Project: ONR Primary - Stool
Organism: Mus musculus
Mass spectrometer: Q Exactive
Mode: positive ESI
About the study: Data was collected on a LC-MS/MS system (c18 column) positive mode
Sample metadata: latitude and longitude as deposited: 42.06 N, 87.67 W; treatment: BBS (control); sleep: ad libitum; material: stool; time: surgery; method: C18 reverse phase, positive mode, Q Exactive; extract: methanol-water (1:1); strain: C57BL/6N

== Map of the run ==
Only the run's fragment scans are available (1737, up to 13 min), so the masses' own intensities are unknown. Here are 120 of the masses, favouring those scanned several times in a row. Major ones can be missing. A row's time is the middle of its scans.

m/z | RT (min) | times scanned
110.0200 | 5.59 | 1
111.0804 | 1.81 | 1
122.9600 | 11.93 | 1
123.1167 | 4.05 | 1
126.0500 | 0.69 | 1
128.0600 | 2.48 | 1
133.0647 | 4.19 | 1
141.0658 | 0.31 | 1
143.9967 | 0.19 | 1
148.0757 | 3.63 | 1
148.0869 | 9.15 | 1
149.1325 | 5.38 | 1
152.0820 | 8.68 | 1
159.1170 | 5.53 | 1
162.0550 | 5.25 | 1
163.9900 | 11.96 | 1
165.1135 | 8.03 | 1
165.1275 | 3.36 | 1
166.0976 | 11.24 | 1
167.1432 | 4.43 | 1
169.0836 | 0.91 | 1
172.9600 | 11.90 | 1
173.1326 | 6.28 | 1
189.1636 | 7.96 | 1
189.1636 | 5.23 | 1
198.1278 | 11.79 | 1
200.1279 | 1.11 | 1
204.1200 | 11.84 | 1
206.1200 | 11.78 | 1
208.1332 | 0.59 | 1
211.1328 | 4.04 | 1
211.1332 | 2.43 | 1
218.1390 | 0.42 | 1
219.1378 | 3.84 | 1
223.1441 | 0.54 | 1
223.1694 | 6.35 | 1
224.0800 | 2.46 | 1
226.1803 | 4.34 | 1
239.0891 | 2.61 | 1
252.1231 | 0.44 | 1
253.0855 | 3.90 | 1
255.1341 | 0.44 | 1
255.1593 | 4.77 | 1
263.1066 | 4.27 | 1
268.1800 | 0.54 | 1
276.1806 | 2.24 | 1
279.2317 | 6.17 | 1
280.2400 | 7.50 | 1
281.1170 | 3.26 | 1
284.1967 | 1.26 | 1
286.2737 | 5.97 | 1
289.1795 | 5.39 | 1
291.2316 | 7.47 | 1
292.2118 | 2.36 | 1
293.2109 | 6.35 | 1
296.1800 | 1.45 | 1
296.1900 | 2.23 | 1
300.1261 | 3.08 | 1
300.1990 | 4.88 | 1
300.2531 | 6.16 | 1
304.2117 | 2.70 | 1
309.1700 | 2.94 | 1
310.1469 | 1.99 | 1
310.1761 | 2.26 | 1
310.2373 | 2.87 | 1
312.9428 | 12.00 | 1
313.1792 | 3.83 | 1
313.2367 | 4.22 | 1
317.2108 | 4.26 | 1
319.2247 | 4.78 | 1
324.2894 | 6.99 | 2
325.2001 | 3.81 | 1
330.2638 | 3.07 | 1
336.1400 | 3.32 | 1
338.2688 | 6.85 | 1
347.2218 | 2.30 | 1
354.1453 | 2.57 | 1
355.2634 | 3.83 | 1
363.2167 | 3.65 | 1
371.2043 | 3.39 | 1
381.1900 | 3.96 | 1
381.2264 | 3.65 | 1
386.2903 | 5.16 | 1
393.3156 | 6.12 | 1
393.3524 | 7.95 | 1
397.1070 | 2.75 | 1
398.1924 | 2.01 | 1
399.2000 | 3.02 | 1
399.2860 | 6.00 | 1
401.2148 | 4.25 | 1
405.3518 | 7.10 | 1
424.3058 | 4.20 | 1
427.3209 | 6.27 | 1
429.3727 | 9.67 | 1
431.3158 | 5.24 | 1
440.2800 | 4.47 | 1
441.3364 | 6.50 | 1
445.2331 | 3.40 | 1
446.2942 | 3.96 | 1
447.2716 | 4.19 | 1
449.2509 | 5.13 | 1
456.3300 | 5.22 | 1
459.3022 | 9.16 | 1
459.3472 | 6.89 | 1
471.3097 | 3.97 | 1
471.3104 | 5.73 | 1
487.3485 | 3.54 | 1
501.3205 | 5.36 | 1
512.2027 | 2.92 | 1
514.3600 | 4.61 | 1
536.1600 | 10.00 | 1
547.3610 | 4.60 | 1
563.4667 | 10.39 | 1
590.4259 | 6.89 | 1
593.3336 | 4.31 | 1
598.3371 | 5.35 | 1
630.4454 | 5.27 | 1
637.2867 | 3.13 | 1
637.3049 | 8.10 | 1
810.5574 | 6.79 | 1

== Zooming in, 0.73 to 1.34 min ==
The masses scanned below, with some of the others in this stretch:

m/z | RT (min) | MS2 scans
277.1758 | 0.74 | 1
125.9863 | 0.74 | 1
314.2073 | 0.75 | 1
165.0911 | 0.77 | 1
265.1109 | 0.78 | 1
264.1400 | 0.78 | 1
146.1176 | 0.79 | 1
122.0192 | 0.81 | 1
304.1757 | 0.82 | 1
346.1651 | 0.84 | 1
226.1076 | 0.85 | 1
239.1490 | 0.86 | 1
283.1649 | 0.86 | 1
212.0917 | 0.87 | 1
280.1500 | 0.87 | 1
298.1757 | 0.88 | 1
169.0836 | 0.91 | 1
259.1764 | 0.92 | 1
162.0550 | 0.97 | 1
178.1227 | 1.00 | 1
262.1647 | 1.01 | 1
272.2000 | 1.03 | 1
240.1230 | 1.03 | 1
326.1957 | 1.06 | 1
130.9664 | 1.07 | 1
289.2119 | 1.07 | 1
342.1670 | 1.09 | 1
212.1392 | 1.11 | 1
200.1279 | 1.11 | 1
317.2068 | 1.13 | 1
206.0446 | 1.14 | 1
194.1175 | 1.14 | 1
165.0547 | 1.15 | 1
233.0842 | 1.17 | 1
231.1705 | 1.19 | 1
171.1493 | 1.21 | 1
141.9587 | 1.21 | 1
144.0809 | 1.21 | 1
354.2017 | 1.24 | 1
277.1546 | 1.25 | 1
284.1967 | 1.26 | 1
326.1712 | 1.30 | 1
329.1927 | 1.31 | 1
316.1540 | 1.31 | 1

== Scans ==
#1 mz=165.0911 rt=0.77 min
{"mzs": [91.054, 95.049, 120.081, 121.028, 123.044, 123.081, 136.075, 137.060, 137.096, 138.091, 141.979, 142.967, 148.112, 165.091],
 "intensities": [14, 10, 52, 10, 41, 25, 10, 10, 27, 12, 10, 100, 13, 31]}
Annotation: Mass differences fit CO to 137.096, C2H2O to 123.081, C3H6 to 123.044. By mass alone: 137.060 C8H9O2+, 123.081 C8H11O+, 123.044 C7H7O2+, 120.081 C8H10N+, 95.049 C6H7O+, 91.054 C7H7+. No confident formula. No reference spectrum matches.

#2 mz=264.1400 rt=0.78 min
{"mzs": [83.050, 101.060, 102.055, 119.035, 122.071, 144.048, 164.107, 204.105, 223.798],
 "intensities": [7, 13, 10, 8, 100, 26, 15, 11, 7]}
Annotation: By mass alone: 164.107 C10H14NO+, 83.050 C5H7O+. No confident formula. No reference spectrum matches.

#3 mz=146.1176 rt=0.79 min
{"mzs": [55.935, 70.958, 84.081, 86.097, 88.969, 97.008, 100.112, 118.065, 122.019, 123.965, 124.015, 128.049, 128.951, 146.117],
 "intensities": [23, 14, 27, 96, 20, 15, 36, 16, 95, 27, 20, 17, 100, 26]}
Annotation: Composition C7H16NO2+; not identified further.

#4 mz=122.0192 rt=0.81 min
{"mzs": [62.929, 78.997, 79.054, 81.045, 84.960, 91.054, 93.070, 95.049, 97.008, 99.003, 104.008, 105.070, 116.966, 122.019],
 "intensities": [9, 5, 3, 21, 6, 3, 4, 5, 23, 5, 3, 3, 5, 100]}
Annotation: Mass differences fit H2O to 104.008. No confident formula. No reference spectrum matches.

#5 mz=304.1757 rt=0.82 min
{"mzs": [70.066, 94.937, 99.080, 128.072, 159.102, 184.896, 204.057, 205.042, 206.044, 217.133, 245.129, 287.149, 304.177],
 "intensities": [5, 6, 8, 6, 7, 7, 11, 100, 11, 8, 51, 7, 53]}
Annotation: Ion formula probably C15H22N5O2+. This scan alone may not settle the call.

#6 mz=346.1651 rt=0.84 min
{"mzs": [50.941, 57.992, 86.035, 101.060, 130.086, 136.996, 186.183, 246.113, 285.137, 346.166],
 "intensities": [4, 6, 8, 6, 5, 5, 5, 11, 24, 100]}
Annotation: [M+H]+ of C19H23NO5; best candidate, uncertain: COc1cccc(OC)c1OCCNCC1COc2ccccc2O1. This scan alone may not settle the call.
Ranked candidates for C19H23NO5 [M+H]+: COc1cccc(OC)c1OCCNCC1COc2ccccc2O1 (53%); other (47%)
Annotated peaks: 57.992 = CNO2+; 101.060 = C5H9O2+; 130.086 = C6H12NO2+; 246.113 = C14H16NO3+; 285.137 = C17H19NO3+•; 346.166 = C19H24NO5+ (precursor)

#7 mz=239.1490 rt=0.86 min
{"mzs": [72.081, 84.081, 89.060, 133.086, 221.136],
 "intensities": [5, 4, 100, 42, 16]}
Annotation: Tentatively pentaethylene glycol, OCCOCCOCCOCCOCCO or a related isomer (C10H22O6, [M+H]+).
Ranked candidates for C10H22O6 [M+H]+: pentaethylene glycol, OCCOCCOCCOCCOCCO (44%); other (56%)
Annotated peaks: 89.060 = C4H9O2+; 133.086 = C6H13O3+

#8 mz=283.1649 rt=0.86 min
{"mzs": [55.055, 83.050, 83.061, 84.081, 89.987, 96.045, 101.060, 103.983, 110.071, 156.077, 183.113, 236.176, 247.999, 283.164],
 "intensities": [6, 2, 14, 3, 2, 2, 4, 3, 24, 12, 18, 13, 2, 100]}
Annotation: Ion formula probably C14H23N2O4+. This scan alone may not settle the call.
Annotated peaks: 55.055 = C4H7+; 83.050 = C5H7O+; 83.061 = C4H7N2+; 84.081 = C5H10N+; 96.045 = C5H6NO+; 101.060 = C5H9O2+; 183.113 = C9H15N2O2+; 283.164 = C14H23N2O4+ (precursor)

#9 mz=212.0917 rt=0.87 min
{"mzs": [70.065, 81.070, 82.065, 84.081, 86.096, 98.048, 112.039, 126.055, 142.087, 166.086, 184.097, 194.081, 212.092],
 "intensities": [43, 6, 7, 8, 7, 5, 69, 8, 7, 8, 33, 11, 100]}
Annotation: Composition C10H14NO4+; not identified further. This scan alone may not settle the call.
Annotated peaks: 70.065 = C4H8N+; 81.070 = C6H9+; 82.065 = C5H8N+; 84.081 = C5H10N+; 112.039 = C5H6NO2+; 126.055 = C6H8NO2+ loss of C4H6O2; 142.087 = C7H12NO2+ loss of C3H2O2; 166.086 = C9H12NO2+ loss of CH2O2; 184.097 = C9H14NO3+ loss of CO; 194.081 = C10H12NO3+ loss of H2O; 212.092 = C10H14NO4+ (precursor)

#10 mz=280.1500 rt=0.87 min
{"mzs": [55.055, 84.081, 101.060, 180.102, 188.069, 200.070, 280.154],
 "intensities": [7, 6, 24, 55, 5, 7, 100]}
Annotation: By mass alone: 101.060 C5H9O2+, 84.081 C5H10N+, 55.055 C4H7+. No confident formula. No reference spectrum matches.

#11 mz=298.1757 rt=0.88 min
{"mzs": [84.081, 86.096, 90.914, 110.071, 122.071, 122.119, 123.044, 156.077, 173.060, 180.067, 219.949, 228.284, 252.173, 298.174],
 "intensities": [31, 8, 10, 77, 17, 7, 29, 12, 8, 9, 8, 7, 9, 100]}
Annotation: By mass alone: 123.044 C7H7O2+, 122.071 C6H8N3+, 110.071 C5H8N3+, 86.096 C5H12N+, 84.081 C5H10N+. No confident formula. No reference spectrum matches.

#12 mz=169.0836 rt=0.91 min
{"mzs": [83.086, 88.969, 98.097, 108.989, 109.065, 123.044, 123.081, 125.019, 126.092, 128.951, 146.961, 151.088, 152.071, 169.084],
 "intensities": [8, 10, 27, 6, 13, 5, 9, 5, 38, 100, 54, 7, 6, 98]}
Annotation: Likely inorganic or metal-containing ion.

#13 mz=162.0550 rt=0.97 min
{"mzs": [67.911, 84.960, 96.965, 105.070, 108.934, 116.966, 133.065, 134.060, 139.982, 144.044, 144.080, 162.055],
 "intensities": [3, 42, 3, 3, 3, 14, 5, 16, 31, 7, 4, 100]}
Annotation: Ion formula probably C9H8NO2+.

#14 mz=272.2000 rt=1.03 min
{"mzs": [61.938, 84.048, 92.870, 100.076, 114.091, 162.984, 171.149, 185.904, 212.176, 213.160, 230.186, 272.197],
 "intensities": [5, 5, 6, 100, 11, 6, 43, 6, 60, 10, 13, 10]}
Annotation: By mass alone: 114.091 C6H12NO+, 100.076 C5H10NO+. No confident formula. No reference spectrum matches.

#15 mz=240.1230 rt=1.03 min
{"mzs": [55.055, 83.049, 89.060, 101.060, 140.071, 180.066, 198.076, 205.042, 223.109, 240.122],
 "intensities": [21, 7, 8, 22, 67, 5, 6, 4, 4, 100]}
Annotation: Ion formula probably C12H18NO4+. This scan alone may not settle the call.
Annotated peaks: 55.055 = C4H7+; 83.049 = C5H7O+; 89.060 = C4H9O2+; 101.060 = C5H9O2+; 140.071 = C7H10NO2+; 180.066 = C9H10NO3+ loss of C3H8O; 198.076 = C9H12NO4+ loss of C3H6; 240.122 = C12H18NO4+ (precursor)

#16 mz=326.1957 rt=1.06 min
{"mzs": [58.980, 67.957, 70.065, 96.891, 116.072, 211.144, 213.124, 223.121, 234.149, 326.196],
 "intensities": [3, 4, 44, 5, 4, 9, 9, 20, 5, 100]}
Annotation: Ion formula probably C17H28NO5+. The call may need more than this one scan.
Annotated peaks: 70.065 = C4H8N+; 223.121 = C12H17NO3+•; 234.149 = C14H20NO2+ loss of C3H8O3; 326.196 = C17H28NO5+ (precursor)

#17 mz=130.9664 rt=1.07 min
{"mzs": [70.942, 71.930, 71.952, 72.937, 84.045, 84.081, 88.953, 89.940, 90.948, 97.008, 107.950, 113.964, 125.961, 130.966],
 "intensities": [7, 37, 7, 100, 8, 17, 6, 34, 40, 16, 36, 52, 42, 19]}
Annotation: Likely inorganic or metal-containing ion.

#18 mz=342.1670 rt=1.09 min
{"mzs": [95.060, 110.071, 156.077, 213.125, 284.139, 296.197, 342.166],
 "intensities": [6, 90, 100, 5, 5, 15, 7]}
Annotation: Ion formula probably C15H24N3O6+. This scan alone may not settle the call.
Annotated peaks: 95.060 = C5H7N2+; 110.071 = C5H8N3+; 156.077 = C6H10N3O2+; 342.166 = C15H24N3O6+ (precursor)

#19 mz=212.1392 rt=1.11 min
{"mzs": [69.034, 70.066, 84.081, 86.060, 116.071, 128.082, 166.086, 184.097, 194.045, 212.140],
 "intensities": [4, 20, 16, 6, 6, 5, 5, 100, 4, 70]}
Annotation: Composition C10H18N3O2+; not identified further. This scan alone may not settle the call.

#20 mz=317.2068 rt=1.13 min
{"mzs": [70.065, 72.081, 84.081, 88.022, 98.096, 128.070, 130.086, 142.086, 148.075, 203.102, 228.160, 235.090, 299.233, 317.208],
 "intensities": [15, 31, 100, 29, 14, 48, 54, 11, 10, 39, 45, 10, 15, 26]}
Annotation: C15H29N2O5+; most likely C15H28N2O5 as [M+H]+. No structure assigned. Likely class: Carboxylic acids and derivatives.
Annotated peaks: 70.065 = C4H8N+; 72.081 = C4H10N+; 84.081 = C5H10N+; 98.096 = C6H12N+; 128.070 = C6H10NO2+; 130.086 = C6H12NO2+; 142.086 = C7H12NO2+; 148.075 = C9H10NO+; 203.102 = C8H15N2O4+; 228.160 = C12H22NO3+ loss of C3H7NO2; 317.208 = C15H29N2O5+ (precursor)

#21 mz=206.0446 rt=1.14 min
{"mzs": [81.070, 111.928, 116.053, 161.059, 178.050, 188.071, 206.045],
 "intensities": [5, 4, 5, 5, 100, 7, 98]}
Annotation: [M+H]+ of C10H7NO4, probably xanthurenic acid, O=C(O)c1cc(O)c2cccc(O)c2n1. Likely class: Quinolines and derivatives. This scan alone may not settle the call.
Ranked candidates for C10H7NO4 [M+H]+: xanthurenic acid, O=C(O)c1cc(O)c2cccc(O)c2n1 (70%); other (30%)
Annotated peaks: 178.050 = C9H8NO3+ loss of CO; 206.045 = C10H8NO4+ (precursor)

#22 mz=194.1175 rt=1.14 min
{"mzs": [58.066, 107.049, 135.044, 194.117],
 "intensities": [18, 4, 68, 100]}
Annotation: C11H16NO2+; most likely C11H16NO2 as [M]+. No structure assigned.
Ranked candidates for C11H16NO2 [M]+: (4-carboxyphenyl)methyl-trimethylazanium, C[N+](C)(C)Cc1ccc(C(=O)O)cc1 (50%); (3-carboxyphenyl)methyl-trimethylazanium, C[N+](C)(C)Cc1cccc(C(=O)O)c1 (6%); other (44%)
Annotated peaks: 58.066 = C3H8N+; 107.049 = C7H7O+ loss of C4H9NO; 135.044 = C8H7O2+ loss of C3H9N; 194.117 = C11H16NO2+ (precursor)

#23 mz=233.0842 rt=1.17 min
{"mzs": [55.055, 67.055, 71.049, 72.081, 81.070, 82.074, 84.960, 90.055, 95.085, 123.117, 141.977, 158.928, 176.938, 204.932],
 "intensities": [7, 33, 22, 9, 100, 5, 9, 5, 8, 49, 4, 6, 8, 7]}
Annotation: Formula candidates: C10H17O4S+ 0.71. The first would be C10H16O4S as [M+H]+. If C10H17O4S+: fragments: 123.117 C9H15+, 95.085 C7H11+, 81.070 C6H9+, 71.049 C4H7O+, 67.055 C5H7+, 55.055 C4H7+. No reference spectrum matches.

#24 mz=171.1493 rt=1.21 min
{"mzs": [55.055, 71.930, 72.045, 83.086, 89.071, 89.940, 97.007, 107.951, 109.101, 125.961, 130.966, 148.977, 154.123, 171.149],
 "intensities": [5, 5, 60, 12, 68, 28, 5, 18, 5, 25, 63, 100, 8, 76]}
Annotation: Ion formula probably C9H19N2O+. Some main peaks are unassigned, so the spectrum may be mixed.

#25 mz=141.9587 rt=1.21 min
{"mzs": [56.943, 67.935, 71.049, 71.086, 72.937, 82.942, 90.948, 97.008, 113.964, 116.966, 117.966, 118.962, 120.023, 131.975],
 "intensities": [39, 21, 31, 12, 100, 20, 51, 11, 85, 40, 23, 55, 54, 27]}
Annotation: Reads as iron adduct ion (FeC3H4NO2+).

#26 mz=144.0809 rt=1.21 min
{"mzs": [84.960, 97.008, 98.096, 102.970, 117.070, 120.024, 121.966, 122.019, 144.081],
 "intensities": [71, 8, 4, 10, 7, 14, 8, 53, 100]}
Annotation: Ion formula probably C10H10N+. Another ion of the same compound would help confirm this. Some main peaks are unassigned, so the spectrum may be mixed.

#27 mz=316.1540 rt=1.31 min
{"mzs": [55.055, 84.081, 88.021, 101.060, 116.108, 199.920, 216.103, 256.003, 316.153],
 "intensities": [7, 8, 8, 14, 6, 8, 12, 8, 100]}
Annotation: Ion formula probably C18H22NO4+.

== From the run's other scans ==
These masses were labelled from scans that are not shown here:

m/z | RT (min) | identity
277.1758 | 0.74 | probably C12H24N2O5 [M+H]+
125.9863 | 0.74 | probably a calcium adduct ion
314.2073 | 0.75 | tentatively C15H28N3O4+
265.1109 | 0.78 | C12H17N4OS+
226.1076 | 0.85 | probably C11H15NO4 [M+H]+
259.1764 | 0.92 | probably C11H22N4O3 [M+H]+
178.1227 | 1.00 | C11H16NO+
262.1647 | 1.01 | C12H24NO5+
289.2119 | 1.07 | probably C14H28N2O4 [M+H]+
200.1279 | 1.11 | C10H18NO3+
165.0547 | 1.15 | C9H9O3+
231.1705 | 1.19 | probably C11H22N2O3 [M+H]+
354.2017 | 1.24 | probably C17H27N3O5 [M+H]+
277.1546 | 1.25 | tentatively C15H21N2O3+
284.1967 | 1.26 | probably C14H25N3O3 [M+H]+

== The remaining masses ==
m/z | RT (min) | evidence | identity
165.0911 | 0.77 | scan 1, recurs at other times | not assigned (perhaps background, or a peak's tail)
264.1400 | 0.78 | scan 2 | not assigned
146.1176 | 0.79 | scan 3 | probably C7H16NO2+
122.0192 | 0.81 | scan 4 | not assigned
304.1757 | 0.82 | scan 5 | tentatively C15H22N5O2+
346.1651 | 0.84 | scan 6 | tentatively COc1cccc(OC)c1OCCNCC1COc2ccccc2O1, C19H23NO5 [M+H]+
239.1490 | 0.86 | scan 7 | tentatively pentaethylene glycol or an isomer, C10H22O6 [M+H]+, usually a lab contaminant
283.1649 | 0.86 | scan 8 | tentatively C14H23N2O4+
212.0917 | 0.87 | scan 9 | probably C10H14NO4+
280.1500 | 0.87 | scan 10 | not assigned
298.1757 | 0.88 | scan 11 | not assigned
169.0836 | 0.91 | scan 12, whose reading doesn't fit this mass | not assigned
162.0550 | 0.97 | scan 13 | tentatively C9H8NO2+
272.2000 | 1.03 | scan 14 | not assigned
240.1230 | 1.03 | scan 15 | tentatively C12H18NO4+
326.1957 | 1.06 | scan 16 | tentatively C17H28NO5+
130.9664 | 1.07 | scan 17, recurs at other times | probably an inorganic or metal-containing ion (perhaps background, or a peak's tail)
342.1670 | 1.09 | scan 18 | tentatively C15H24N3O6+
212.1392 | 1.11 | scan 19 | probably C10H18N3O2+
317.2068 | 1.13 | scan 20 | probably C15H28N2O5 [M+H]+
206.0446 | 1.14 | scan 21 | likely xanthurenic acid, C10H7NO4 [M+H]+
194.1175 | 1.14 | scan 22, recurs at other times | probably C11H16NO2 [M]+ (perhaps background, or a peak's tail)
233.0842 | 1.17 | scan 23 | not assigned
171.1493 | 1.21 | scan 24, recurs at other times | tentatively C9H19N2O+ (the spectrum may be mixed) (perhaps background, or a peak's tail)
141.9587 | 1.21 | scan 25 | probably an iron adduct ion
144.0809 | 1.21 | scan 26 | tentatively C10H10N+ (the spectrum may be mixed)
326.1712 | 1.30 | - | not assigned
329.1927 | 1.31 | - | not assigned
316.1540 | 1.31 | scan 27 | tentatively C18H22NO4+